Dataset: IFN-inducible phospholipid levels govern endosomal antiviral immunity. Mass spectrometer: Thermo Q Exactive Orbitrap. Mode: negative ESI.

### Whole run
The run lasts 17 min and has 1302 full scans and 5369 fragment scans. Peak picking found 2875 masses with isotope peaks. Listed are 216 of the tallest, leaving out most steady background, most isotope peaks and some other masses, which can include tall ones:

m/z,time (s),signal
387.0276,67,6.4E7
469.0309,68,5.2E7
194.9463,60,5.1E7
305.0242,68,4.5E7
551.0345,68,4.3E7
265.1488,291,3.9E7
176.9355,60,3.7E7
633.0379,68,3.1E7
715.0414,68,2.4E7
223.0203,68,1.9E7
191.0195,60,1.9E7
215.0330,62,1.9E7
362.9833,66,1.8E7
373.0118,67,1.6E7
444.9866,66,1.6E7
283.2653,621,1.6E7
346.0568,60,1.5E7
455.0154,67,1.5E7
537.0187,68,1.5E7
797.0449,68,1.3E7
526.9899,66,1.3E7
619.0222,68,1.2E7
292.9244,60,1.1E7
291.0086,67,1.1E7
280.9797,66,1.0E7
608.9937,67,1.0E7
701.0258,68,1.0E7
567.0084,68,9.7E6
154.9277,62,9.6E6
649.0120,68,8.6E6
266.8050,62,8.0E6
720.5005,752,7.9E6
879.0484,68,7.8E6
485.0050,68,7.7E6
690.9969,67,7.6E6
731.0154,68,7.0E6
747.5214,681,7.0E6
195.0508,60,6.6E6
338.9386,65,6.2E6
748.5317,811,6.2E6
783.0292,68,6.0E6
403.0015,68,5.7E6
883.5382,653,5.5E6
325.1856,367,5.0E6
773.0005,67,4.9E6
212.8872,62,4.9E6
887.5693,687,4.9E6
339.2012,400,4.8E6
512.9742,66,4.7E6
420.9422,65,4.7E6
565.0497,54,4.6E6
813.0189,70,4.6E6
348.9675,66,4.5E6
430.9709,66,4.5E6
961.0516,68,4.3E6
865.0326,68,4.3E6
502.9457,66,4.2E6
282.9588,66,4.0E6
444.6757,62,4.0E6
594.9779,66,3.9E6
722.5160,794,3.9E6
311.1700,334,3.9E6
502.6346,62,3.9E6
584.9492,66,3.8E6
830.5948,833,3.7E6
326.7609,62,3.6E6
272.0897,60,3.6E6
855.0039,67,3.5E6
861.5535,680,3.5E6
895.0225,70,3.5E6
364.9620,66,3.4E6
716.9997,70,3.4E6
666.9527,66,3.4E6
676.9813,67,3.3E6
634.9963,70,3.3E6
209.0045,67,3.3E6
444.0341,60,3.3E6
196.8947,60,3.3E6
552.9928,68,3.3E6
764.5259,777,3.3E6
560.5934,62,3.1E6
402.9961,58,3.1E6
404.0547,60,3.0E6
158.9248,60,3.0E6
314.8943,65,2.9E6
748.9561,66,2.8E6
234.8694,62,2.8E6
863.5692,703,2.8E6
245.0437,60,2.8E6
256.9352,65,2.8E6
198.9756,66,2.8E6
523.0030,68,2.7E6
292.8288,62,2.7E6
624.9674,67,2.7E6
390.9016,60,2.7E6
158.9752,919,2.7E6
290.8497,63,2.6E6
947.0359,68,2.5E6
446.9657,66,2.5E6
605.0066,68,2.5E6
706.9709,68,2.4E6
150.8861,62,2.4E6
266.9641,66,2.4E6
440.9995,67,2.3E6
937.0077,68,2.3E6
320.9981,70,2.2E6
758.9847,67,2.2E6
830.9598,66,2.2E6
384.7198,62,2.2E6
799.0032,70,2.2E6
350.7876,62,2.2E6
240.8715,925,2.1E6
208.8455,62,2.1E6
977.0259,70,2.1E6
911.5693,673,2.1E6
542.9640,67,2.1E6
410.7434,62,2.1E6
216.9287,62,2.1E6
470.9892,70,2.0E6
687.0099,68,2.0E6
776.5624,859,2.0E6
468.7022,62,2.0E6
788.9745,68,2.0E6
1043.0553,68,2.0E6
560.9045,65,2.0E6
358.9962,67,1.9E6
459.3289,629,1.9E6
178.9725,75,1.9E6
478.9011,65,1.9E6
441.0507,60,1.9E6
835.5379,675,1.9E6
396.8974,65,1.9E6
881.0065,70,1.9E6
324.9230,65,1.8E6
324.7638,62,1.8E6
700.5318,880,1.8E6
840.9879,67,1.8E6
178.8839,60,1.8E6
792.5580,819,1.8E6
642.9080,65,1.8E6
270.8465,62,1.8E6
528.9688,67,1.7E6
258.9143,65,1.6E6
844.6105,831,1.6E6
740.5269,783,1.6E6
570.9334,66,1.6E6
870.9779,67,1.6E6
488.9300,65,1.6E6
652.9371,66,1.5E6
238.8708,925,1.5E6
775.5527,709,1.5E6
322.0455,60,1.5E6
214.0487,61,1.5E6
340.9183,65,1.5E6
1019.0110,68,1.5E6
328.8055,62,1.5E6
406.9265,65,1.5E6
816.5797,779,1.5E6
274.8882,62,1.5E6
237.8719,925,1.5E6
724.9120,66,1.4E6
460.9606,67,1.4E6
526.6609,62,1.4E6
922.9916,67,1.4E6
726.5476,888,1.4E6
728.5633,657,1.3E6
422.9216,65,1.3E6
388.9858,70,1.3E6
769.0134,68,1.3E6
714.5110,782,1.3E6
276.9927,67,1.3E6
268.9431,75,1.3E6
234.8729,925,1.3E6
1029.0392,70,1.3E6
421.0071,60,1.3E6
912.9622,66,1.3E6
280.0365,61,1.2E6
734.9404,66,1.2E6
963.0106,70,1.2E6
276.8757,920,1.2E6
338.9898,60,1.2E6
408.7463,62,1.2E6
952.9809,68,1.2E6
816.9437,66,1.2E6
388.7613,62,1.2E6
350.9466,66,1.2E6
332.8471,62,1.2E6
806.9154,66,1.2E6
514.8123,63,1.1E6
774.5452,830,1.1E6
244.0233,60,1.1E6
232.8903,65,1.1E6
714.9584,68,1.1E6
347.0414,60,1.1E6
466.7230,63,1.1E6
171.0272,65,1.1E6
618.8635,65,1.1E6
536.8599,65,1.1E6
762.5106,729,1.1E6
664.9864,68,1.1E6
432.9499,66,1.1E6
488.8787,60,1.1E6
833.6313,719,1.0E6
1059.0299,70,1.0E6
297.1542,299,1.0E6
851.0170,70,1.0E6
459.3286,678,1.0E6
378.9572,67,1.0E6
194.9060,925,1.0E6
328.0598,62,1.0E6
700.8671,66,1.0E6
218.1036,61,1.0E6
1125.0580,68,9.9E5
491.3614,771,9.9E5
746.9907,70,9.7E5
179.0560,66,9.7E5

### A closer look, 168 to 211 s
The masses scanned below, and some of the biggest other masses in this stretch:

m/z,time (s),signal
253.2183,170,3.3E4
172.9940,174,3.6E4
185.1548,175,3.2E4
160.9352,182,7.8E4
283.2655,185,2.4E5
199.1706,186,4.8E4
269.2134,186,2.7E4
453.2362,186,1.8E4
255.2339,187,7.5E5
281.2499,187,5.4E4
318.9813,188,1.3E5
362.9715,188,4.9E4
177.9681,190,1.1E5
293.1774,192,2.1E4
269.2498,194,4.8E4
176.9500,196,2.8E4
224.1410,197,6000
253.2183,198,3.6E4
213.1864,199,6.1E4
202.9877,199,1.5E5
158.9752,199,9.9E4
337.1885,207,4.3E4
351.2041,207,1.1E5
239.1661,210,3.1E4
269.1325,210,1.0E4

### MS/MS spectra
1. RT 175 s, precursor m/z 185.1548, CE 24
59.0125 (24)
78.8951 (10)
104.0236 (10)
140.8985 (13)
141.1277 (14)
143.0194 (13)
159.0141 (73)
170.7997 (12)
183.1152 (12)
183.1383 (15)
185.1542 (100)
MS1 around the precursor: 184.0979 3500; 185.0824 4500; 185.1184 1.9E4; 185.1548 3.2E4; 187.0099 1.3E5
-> Ion formula C11H21O2-; adduct and structure open. This scan alone may not settle the call.

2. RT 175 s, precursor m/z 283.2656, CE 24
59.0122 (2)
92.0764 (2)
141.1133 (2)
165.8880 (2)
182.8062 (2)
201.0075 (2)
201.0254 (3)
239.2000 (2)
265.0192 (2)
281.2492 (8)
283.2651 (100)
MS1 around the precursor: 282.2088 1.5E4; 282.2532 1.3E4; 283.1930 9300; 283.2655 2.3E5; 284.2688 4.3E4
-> Ion formula C18H35O2-; adduct and structure open.

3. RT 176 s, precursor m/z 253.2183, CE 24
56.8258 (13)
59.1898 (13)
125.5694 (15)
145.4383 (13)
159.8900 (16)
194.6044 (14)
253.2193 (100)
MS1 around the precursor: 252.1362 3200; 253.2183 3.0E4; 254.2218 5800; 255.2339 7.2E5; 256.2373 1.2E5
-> Ion formula probably C16H29O2-. This scan alone may not settle the call.

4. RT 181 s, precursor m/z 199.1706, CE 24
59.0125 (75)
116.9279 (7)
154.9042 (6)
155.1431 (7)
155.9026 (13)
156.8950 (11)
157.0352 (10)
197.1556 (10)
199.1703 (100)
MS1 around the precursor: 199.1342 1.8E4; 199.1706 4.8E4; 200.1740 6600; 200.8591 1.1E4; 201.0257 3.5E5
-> Ion formula probably C12H23O2-.

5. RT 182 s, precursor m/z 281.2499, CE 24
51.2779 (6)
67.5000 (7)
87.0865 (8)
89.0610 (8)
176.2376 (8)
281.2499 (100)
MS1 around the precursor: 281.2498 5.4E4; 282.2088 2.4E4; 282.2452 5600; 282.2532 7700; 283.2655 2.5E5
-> Ion formula probably C18H33O2-. This scan alone may not settle the call.

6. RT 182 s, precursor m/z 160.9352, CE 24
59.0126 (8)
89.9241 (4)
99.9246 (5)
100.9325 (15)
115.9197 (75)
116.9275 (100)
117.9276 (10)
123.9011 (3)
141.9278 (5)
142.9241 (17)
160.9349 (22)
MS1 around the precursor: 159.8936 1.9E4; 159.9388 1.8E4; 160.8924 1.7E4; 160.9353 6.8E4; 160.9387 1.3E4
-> Likely inorganic or metal-containing ion. Confidence 0.80.

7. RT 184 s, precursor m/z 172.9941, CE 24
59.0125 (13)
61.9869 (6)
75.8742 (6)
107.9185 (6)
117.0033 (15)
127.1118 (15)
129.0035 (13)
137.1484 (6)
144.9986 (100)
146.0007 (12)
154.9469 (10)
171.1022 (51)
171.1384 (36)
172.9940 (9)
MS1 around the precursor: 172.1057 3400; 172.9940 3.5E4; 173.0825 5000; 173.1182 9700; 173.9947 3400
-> Mass differences fit CO to 144.9986, CO2 to 129.0035.

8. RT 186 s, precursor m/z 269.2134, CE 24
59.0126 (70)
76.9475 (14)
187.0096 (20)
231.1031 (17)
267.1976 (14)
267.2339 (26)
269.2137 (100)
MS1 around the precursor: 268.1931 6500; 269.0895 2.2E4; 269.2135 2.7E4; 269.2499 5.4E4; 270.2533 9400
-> Ion formula probably C16H29O3-. This scan alone may not settle the call. The spectrum may be mixed.

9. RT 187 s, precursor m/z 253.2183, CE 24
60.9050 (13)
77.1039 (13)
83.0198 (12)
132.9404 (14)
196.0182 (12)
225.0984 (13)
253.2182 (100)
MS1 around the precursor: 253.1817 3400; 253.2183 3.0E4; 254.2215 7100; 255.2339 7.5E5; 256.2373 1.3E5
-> Ion formula probably C16H29O2-.

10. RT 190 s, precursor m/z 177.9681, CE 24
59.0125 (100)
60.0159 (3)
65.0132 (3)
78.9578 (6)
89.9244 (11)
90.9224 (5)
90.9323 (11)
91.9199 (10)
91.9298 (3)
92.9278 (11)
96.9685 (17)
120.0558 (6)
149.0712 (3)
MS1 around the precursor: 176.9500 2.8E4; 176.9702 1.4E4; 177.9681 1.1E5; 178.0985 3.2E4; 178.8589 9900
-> Likely inorganic or metal-containing ion. Confidence 0.80.

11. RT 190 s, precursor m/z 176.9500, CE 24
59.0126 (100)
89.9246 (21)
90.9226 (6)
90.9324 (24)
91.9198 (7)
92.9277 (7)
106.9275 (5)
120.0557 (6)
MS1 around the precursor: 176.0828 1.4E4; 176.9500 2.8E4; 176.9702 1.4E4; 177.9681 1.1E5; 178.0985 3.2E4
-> Likely inorganic or metal-containing ion. Confidence 0.80. The spectrum may be mixed.

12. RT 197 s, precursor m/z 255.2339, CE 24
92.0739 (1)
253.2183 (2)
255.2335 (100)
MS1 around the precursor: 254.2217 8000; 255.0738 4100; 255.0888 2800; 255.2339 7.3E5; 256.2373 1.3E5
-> Ion C16H31O2-, likely [M-H]- of C16H32O2; structure open.

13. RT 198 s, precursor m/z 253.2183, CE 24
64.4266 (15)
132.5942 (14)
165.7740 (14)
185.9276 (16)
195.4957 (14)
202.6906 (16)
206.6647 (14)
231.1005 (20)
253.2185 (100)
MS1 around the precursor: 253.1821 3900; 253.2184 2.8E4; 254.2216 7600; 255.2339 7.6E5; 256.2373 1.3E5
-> Ion formula probably C16H29O2-. This scan alone may not settle the call. Some main peaks are unassigned, so the spectrum may be mixed.

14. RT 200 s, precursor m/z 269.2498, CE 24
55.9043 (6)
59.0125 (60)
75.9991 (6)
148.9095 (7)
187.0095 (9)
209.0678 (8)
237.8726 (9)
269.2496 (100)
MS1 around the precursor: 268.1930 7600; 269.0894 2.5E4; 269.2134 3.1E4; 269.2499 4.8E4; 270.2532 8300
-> Ion formula probably C17H33O2-. The spectrum may be mixed.

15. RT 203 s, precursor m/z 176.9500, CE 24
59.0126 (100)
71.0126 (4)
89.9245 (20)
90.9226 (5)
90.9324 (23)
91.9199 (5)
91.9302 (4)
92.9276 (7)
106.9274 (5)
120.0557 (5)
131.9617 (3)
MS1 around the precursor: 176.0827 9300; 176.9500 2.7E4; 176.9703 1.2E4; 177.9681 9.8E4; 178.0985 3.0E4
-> Likely inorganic or metal-containing ion. Confidence 0.80. The spectrum may be mixed.

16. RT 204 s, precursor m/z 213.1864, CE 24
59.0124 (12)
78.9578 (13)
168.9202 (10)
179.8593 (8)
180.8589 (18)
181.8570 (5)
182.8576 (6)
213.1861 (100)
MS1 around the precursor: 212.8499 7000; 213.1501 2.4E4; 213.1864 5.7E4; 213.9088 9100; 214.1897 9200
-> Ion formula probably C13H25O2-. This scan alone may not settle the call. The spectrum may be mixed.

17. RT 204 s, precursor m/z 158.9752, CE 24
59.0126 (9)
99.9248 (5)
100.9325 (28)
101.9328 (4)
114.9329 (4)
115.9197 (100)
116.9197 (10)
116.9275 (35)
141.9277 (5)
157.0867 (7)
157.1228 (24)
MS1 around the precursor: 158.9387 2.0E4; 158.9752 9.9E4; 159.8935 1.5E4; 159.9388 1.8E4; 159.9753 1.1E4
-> Likely inorganic or metal-containing ion. Confidence 0.80.

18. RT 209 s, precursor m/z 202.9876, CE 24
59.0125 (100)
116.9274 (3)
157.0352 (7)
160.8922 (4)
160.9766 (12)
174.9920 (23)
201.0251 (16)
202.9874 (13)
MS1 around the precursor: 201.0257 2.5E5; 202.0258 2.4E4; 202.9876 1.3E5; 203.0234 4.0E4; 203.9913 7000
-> Mass differences fit CO to 174.9920, C2H2O to 160.9766.

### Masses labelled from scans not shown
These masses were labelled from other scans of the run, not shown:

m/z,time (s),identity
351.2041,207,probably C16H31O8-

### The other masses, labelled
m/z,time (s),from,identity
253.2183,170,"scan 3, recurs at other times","tentatively C16H29O2- (perhaps background, or a peak's tail)"
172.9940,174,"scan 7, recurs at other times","no label (perhaps background, or a peak's tail)"
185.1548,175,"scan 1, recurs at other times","probably C11H21O2- (perhaps background, or a peak's tail)"
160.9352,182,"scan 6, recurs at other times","probably an inorganic or metal-containing ion (perhaps background, or a peak's tail)"
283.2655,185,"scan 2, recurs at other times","probably C18H35O2- (perhaps background, or a peak's tail)"
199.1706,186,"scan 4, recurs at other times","tentatively C12H23O2- (perhaps background, or a peak's tail)"
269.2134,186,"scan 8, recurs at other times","tentatively C16H29O3- (the spectrum may be mixed) (perhaps background, or a peak's tail)"
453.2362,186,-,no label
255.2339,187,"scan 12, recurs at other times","probably C16H32O2 [M-H]- (perhaps background, or a peak's tail)"
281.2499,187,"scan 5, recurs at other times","tentatively C18H33O2- (perhaps background, or a peak's tail)"
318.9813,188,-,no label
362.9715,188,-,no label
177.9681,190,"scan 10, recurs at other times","probably an inorganic or metal-containing ion (perhaps background, or a peak's tail)"
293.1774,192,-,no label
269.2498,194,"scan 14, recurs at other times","tentatively C17H33O2- (the spectrum may be mixed) (perhaps background, or a peak's tail)"
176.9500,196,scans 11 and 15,probably an inorganic or metal-containing ion
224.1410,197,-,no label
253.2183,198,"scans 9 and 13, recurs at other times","tentatively C16H29O2- (perhaps background, or a peak's tail)"
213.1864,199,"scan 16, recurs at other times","tentatively C13H25O2- (the spectrum may be mixed) (perhaps background, or a peak's tail)"
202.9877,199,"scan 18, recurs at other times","no label (perhaps background, or a peak's tail)"
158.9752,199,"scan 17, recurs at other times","probably an inorganic or metal-containing ion (perhaps background, or a peak's tail)"
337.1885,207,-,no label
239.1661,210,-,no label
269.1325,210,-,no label